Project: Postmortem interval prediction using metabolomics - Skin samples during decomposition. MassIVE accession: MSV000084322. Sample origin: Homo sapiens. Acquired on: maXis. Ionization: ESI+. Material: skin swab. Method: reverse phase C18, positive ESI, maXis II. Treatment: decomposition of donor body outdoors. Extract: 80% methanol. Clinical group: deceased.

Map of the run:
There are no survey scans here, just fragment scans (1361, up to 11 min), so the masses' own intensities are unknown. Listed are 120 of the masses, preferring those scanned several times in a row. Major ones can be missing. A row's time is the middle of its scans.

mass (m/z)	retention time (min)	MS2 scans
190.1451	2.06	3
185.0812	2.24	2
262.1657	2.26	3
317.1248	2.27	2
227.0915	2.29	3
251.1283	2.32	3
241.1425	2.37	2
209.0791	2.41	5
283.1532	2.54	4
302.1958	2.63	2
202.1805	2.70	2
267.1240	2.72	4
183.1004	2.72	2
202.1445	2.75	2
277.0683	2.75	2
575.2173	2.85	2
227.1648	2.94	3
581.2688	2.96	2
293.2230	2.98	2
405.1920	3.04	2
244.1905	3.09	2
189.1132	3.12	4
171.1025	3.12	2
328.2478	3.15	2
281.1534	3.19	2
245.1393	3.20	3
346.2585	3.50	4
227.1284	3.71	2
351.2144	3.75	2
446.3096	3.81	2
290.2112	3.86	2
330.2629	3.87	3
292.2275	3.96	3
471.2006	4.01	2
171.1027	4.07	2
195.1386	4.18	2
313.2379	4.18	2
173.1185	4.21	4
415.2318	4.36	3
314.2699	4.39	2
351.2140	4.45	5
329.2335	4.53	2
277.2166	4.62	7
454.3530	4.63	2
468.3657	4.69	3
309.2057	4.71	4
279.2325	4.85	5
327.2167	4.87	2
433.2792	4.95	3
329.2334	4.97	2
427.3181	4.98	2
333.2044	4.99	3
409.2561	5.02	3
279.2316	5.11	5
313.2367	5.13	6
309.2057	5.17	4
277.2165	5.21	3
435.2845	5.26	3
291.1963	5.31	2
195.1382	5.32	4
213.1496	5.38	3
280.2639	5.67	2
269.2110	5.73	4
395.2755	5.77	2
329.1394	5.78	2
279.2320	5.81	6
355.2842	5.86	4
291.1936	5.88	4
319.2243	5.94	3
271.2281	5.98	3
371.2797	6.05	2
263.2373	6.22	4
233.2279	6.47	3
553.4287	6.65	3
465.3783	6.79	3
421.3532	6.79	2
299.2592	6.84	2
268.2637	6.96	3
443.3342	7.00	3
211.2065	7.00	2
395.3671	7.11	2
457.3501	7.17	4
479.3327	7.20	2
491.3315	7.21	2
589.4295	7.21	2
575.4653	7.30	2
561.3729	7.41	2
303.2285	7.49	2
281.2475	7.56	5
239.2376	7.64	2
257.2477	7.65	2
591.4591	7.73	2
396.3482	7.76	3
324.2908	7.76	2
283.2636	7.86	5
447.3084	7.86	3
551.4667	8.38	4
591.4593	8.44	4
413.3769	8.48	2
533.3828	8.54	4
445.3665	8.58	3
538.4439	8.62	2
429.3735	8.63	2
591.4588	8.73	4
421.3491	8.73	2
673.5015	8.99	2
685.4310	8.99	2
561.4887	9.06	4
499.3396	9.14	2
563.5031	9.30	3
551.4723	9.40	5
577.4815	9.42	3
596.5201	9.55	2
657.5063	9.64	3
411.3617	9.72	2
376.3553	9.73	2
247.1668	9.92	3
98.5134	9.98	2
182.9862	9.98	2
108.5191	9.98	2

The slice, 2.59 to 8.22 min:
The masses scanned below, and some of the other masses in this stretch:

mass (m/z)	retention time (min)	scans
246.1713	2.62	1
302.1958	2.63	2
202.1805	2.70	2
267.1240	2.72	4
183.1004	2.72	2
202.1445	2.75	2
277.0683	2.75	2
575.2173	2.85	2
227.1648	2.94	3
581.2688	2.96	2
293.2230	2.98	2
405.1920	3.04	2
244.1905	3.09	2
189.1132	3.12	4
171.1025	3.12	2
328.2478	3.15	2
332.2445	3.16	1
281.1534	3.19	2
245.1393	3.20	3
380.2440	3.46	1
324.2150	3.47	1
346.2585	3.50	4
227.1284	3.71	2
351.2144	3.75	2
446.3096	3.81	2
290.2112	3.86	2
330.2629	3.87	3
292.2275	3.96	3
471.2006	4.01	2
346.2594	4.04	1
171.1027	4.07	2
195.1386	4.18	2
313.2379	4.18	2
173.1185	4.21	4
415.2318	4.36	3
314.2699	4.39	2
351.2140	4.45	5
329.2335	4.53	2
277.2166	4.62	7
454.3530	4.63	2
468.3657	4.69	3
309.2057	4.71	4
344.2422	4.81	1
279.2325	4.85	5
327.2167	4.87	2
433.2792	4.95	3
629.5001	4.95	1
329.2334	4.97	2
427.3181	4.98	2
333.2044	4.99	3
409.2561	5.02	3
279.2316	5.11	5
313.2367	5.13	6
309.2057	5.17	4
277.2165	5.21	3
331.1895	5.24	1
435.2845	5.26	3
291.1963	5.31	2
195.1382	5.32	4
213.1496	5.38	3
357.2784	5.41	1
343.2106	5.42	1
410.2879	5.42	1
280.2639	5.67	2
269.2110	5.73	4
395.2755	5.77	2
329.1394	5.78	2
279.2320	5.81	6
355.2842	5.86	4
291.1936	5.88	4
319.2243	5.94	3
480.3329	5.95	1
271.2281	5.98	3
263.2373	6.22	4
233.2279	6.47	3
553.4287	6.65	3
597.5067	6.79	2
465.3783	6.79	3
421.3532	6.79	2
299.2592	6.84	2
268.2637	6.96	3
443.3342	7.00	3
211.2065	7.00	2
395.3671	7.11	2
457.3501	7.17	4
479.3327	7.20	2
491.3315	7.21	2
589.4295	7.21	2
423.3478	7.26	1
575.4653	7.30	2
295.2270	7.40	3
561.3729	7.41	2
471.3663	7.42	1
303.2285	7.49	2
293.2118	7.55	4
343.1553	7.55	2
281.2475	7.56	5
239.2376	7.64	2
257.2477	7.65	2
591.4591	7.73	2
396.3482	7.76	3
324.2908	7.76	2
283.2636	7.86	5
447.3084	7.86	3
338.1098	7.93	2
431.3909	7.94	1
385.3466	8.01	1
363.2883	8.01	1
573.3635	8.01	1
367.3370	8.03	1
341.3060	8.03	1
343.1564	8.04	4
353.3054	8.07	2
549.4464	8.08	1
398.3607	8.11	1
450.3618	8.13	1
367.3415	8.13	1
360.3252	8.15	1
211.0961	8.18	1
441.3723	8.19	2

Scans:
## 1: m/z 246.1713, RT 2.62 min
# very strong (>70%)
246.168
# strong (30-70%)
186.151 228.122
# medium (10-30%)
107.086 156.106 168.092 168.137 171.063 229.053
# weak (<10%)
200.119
Neutral losses: C2H4O2 to 186.151. Ion formula probably C12H24NO4+. A better scan would help confirm this.

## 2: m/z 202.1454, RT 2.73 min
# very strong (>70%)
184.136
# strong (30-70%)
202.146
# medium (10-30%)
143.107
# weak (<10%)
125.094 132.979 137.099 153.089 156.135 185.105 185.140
Neutral losses: H2O to 184.136. Ion formula probably C10H20NO3+. A better scan would help confirm this.

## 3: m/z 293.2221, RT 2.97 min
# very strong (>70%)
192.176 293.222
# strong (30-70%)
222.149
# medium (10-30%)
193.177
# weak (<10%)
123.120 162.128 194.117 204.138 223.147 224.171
Tentative formulas, best first: C17H29N2O2+ 0.41. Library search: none.

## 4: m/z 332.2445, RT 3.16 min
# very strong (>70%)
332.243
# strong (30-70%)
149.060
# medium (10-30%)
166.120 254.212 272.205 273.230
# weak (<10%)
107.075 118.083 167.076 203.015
Ion formula probably C17H34NO5+. A better scan would help confirm this.

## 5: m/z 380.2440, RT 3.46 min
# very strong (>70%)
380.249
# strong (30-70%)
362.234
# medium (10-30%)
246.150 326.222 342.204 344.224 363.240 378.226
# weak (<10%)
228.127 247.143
Neutral losses: H2O to 362.234, 2 H2O to 344.224. Formula: undetermined. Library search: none.

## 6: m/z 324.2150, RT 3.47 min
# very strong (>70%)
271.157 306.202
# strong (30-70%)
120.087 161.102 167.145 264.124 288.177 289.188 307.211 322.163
Ion formula probably C18H30NO4+. A better scan would help confirm this.

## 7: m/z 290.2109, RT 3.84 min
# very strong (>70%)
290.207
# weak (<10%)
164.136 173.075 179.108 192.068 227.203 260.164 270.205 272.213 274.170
Neutral losses: HF to 270.205. Formula: undetermined. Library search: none.

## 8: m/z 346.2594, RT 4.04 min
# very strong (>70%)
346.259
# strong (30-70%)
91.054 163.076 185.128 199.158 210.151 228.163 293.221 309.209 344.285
The ion is C18H36NO5+. A better scan would help confirm this. Much of the strong signal is not assigned to this ion.

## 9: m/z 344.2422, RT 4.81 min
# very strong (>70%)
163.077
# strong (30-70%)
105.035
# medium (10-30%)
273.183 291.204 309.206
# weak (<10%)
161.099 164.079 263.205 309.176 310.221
Neutral losses: H2O + NH3 to 309.206. Ion formula probably C18H34NO5+.

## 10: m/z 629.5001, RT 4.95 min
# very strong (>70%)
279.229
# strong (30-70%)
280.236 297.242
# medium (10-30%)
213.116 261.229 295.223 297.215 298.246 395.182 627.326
The ion is C36H69O8+. A better scan would help confirm this.

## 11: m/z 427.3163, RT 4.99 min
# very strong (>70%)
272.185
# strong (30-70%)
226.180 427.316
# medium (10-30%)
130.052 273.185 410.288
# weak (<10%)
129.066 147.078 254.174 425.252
Neutral losses: NH3 to 410.288. Tentative formulas, best first: C23H43N2O5+ 0.83. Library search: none.

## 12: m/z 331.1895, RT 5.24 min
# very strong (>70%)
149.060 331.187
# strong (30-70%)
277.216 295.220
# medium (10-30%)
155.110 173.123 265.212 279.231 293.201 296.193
Ion formula probably C18H28NaO4+. Another ion of the same compound would help confirm this. Much of the strong signal is not assigned to this ion.

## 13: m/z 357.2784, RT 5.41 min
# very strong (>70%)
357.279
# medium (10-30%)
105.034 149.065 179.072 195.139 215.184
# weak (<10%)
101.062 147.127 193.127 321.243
Ion formula probably C24H37O2+.

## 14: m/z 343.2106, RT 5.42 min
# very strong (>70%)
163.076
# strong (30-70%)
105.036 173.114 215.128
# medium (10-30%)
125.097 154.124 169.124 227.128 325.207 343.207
Fragments with one fitting formula: 169.124 C10H17O2+. Formula: undetermined. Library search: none.

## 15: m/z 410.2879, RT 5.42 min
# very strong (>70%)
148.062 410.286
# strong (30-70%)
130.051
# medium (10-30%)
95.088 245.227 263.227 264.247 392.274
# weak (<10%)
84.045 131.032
C23H40NO5+; most likely C23H39NO5 as [M+H]+. No structure assigned. Class: Carboxylic acids and derivatives.

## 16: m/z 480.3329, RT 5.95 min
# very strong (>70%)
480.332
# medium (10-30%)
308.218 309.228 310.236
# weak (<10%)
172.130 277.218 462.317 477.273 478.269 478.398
Formula: undetermined. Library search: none.

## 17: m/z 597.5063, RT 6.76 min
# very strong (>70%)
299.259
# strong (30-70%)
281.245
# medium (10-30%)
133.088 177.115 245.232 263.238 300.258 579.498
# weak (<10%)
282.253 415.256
Neutral losses: H2O to 579.498. Ion formula probably C36H69O6+.

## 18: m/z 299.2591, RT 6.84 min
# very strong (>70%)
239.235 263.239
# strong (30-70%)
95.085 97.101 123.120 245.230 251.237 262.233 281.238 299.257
Neutral losses: 2 H2O to 263.239, 3 H2O to 245.230. Ion formula probably C18H35O3+. Much of the strong signal is not assigned to this ion.

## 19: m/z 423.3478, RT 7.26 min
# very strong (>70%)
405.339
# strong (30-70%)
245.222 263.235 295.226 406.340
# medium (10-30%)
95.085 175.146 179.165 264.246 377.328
Neutral losses: H2O to 405.339. Ion formula probably C26H47O4+. A better scan would help confirm this. Much of the strong signal is not assigned to this ion.

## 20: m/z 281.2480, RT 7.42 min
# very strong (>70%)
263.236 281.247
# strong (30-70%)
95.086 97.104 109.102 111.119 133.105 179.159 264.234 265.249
Neutral losses: H2O to 263.236. The ion is C18H33O2+. Much of the strong signal is not assigned to this ion.

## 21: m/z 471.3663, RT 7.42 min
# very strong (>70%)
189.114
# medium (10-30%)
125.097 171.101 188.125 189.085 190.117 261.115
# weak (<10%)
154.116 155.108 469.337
Ion formula probably C27H51O6+.
Candidates for C27H50O6 [M+H]+, with the chance of each: CCCCCC(C(=O)OOC(=O)C1(C(C)CC(C)(C)C)OO1)(C(C)CC(C)(C)C)C(C)(C)C (10%) | 12-(8-carboxyoctanoyloxy)octadecanoic acid, CCCCCCC(CCCCCCCCCCC(=O)O)OC(=O)CCCCCCCC(=O)O (9%) | something else (81%)

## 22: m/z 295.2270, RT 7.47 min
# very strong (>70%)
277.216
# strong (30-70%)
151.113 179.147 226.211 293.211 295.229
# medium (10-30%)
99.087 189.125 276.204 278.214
Neutral losses: H2O to 277.216. Ion formula probably C18H31O3+. Much of the strong signal is not assigned to this ion.

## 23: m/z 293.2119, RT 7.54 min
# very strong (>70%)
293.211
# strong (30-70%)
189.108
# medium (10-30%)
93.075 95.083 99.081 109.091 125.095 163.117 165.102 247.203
Ion formula probably C18H29O3+. A better scan would help confirm this. Much of the strong signal is not assigned to this ion.

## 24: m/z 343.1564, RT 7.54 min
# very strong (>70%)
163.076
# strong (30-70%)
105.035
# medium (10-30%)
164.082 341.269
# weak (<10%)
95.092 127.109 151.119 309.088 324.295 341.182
[M+H]+ of C20H22O5; best candidate, uncertain: Di(propylene glycol) dibenzoate, CC(COCC(C)OC(=O)c1ccccc1)OC(=O)c1ccccc1. A better scan would help confirm this.
Candidates for C20H22O5 [M+H]+, with the chance of each: Di(propylene glycol) dibenzoate, CC(COCC(C)OC(=O)c1ccccc1)OC(=O)c1ccccc1 (64%) | 3-(3-benzoyloxypropoxy)propyl benzoate, O=C(OCCCOCCCOC(=O)c1ccccc1)c1ccccc1 (8%) | 2-(2-benzoyloxypropoxy)propyl benzoate, CC(COC(=O)c1ccccc1)OCC(C)OC(=O)c1ccccc1 (7%) | 3-(2-benzoyloxypropoxy)propyl benzoate, CC(COCCCOC(=O)c1ccccc1)OC(=O)c1ccccc1 (3%) | something else (18%)

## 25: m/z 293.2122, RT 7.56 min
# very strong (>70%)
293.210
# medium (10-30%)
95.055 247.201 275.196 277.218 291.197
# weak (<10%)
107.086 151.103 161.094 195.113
Ion formula probably C18H29O3+. A better scan would help confirm this.

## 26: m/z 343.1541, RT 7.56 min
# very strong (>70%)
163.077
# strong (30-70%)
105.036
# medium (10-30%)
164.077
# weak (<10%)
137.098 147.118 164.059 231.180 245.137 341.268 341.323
[M+H]+ of C20H22O5; best candidate, uncertain: Di(propylene glycol) dibenzoate, CC(COCC(C)OC(=O)c1ccccc1)OC(=O)c1ccccc1. A better scan would help confirm this.
Candidates for C20H22O5 [M+H]+, with the chance of each: Di(propylene glycol) dibenzoate, CC(COCC(C)OC(=O)c1ccccc1)OC(=O)c1ccccc1 (65%) | 3-(3-benzoyloxypropoxy)propyl benzoate, O=C(OCCCOCCCOC(=O)c1ccccc1)c1ccccc1 (8%) | 2-(2-benzoyloxypropoxy)propyl benzoate, CC(COC(=O)c1ccccc1)OCC(C)OC(=O)c1ccccc1 (7%) | 3-(2-benzoyloxypropoxy)propyl benzoate, CC(COCCCOC(=O)c1ccccc1)OC(=O)c1ccccc1 (3%) | something else (17%)

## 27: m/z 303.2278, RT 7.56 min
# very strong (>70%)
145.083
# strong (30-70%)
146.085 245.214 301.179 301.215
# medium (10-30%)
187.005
Ion formula probably C18H32NaO2+. Another ion of the same compound would help confirm this.

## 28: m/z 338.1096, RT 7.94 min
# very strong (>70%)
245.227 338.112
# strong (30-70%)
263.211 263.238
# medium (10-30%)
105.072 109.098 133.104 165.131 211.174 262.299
Formula: undetermined. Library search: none.

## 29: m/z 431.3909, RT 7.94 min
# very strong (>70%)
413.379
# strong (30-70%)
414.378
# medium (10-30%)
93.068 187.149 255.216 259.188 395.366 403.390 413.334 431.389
Neutral losses: H2O to 413.379. Ion formula probably C29H51O2+. A better scan would help confirm this.

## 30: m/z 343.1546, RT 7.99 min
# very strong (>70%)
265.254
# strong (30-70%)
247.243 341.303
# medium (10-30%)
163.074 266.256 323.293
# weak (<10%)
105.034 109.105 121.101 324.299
The ion is C20H23O5+. A better scan would help confirm this. Much of the strong signal is not assigned to this ion.

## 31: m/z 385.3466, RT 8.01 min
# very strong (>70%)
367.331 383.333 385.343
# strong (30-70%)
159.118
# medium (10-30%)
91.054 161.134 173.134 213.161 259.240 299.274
Ion formula probably C27H45O+.

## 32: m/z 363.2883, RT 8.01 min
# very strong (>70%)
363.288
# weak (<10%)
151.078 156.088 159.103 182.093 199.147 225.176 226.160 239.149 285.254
Ion formula probably C21H40NaO3+. Another ion of the same compound would help confirm this.

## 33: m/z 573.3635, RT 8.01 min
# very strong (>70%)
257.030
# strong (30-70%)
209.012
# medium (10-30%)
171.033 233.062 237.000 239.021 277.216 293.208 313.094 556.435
Ion formula probably C30H53O10+. A better scan would help confirm this.

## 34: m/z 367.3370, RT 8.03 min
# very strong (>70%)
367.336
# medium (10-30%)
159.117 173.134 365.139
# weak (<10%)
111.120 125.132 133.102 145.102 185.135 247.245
Ion formula probably C27H43+. A better scan would help confirm this.
Candidates for C27H46O2 [M+H-2H2O]+, with the chance of each: 22R-hydroxycholesterol (LMST01010086), CC(C)CCC(O)C(C)C1CCC2C3CC=C4CC(O)CCC4(C)C3CCC12C (7%) | cholest-5-ene-3beta,24-diol, CC(C)C(O)CCC(C)C1CCC2C3CC=C4CC(O)CCC4(C)C3CCC12C (4%) | 25-Hydroxycholesterol, CC(CCCC(C)(C)O)C1CCC2C3CC=C4CC(O)CCC4(C)C3CCC12C (3%) | 4beta-hydroxy-cholesterol (LMST01010014), CC(C)CCCC(C)C1CCC2C3CC=C4C(O)C(O)CCC4(C)C3CCC12C (3%) | something else (83%)

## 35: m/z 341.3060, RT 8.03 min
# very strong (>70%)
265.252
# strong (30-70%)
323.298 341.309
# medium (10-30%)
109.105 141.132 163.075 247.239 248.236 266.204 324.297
Neutral losses: H2O to 323.298. Ion formula probably C21H41O3+.

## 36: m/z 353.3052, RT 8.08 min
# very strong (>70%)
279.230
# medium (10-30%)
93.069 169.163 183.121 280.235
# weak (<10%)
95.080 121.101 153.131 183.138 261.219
Ion formula probably C22H41O3+. A better scan would help confirm this.
Candidates for C22H40O3 [M+H]+, with the chance of each: tert-butyl 9-oxooctadec-10-enoate, CCCCCCCC=CC(=O)CCCCCCCC(=O)OC(C)(C)C (10%) | something else (90%)

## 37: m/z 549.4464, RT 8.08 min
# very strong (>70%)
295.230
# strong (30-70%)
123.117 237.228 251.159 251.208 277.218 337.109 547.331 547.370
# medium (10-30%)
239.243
Formula: undetermined. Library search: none.

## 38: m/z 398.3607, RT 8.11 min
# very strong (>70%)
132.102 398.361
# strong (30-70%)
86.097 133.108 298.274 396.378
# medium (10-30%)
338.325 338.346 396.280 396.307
Ion formula probably C24H48NO3+.

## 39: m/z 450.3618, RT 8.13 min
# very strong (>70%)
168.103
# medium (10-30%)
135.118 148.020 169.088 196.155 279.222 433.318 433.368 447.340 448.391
Ion formula probably C27H48NO4+. A better scan would help confirm this.

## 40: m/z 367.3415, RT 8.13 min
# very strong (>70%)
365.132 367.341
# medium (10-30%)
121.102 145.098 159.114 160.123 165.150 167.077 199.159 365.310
Fragments with one fitting formula: 121.102 C9H13+. Formula: undetermined. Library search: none.

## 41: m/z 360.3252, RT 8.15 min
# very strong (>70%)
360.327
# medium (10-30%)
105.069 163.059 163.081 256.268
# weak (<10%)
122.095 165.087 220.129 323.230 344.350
The ion is C24H42NO+. A better scan would help confirm this.

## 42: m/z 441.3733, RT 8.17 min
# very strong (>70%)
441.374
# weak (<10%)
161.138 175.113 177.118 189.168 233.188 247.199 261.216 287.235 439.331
Ion formula probably C30H49O2+. A better scan would help confirm this.

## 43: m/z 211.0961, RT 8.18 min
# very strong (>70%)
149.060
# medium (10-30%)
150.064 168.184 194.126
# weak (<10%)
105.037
C11H15O4+; most likely C11H14O4 as [M+H]+. No structure assigned.
Candidates for C11H14O4 [M+H]+, with the chance of each: 2-(2-Hydroxyethoxy)ethyl benzoate, O=C(OCCOCCO)c1ccccc1 (47%) | something else (53%)

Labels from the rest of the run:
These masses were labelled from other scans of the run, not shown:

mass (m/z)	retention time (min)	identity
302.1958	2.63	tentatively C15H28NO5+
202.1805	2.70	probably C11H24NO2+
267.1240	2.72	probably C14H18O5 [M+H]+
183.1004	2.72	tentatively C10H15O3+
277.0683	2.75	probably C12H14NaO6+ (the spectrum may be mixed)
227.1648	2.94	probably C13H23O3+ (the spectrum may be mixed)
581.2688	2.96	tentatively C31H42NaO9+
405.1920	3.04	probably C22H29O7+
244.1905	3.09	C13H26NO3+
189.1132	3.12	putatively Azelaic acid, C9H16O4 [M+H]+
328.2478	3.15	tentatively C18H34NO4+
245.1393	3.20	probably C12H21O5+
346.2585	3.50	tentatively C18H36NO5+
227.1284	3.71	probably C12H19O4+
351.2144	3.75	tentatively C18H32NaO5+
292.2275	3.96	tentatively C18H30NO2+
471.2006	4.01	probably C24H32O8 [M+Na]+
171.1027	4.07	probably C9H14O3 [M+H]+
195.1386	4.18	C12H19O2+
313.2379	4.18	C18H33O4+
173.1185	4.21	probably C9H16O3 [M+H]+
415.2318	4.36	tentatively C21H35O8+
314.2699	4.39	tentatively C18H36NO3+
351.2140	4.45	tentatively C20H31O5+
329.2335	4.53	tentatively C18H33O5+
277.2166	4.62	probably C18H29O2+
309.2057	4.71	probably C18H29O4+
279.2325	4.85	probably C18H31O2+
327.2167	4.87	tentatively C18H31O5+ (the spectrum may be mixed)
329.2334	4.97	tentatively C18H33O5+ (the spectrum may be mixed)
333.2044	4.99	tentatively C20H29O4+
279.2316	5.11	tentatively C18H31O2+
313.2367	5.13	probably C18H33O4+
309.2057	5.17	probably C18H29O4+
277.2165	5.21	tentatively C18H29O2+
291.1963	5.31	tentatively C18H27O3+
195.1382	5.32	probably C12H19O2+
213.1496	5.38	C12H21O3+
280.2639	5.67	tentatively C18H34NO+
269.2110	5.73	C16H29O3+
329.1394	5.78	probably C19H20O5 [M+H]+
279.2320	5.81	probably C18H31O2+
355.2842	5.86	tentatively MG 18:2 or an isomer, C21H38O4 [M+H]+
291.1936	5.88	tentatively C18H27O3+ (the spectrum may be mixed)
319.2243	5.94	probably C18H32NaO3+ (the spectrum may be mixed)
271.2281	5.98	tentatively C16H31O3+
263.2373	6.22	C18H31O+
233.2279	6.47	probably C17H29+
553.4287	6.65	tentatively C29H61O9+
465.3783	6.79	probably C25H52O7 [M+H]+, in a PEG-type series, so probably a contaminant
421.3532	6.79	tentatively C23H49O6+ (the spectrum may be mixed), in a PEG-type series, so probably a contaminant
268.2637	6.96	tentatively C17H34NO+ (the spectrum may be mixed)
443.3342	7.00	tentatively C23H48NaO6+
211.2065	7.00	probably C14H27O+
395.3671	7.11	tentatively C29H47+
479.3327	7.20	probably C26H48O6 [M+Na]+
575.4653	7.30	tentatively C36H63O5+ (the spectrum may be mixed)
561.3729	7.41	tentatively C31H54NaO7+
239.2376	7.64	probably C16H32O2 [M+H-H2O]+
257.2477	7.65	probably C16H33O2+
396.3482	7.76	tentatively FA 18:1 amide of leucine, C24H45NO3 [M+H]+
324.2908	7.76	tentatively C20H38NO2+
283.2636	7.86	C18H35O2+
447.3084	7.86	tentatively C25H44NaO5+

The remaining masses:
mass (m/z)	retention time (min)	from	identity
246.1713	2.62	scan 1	tentatively C12H24NO4+
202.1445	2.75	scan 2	tentatively C10H20NO3+
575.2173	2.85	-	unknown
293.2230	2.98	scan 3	unknown
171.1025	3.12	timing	probably [M+H-H2O]+ of the molecule that gives 189.1132 (putatively Azelaic acid)
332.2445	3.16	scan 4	tentatively C17H34NO5+
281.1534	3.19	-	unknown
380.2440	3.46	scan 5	unknown
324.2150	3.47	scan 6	tentatively C18H30NO4+
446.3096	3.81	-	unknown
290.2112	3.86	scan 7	unknown
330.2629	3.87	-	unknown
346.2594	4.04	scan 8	probably C18H36NO5+ (the spectrum may be mixed)
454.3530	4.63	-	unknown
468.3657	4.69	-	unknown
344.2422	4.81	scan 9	tentatively C18H34NO5+
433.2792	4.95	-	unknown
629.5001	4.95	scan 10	probably C36H69O8+
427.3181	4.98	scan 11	unknown
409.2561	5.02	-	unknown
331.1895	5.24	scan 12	tentatively C18H28NaO4+ (the spectrum may be mixed)
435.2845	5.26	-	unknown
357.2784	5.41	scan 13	tentatively C24H37O2+
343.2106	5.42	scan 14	unknown
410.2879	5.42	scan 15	probably C23H39NO5 [M+H]+
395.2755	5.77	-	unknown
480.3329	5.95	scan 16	unknown
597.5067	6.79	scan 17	tentatively C36H69O6+
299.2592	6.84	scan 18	tentatively C18H35O3+ (the spectrum may be mixed)
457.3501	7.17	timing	probably [M+H]+ of the molecule that gives 479.3327 (C26H48O6)
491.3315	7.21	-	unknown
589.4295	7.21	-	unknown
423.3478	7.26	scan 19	tentatively C26H47O4+ (the spectrum may be mixed)
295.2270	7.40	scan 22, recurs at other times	tentatively C18H31O3+ (the spectrum may be mixed) (perhaps background, or a peak's tail)
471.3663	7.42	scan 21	tentatively C27H51O6+
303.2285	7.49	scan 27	tentatively C18H32NaO2+
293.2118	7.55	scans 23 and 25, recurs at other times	tentatively C18H29O3+ (the spectrum may be mixed) (perhaps background, or a peak's tail)
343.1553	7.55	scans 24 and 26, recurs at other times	tentatively Di(propylene glycol) dibenzoate, C20H22O5 [M+H]+, usually a lab contaminant (perhaps background, or a peak's tail)
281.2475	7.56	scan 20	probably C18H33O2+ (the spectrum may be mixed)
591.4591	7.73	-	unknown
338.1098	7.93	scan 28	unknown
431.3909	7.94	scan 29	tentatively C29H51O2+
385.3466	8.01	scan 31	tentatively C27H45O+
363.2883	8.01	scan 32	tentatively C21H40NaO3+
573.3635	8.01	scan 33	tentatively C30H53O10+
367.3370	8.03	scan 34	tentatively C27H43+
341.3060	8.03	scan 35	tentatively C21H41O3+
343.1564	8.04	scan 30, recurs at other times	probably C20H23O5+ (the spectrum may be mixed) (perhaps background, or a peak's tail)
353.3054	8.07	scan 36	tentatively C22H41O3+
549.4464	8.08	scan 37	unknown
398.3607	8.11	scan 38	tentatively C24H48NO3+
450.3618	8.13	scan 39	tentatively C27H48NO4+
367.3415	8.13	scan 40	unknown
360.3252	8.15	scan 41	probably C24H42NO+
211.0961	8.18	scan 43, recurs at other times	probably C11H14O4 [M+H]+ (perhaps background, or a peak's tail)
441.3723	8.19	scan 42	tentatively C30H49O2+

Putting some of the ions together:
- At 3.12 min, 2 masses probably come from one molecule, putatively Azelaic acid (C9H16O4): 189.1132 [M+H]+ and 171.1025 [M+H-H2O]+.
- At 7.20 min, 2 masses probably come from one molecule, C26H48O6: 479.3327 [M+Na]+ and 457.3501 [M+H]+.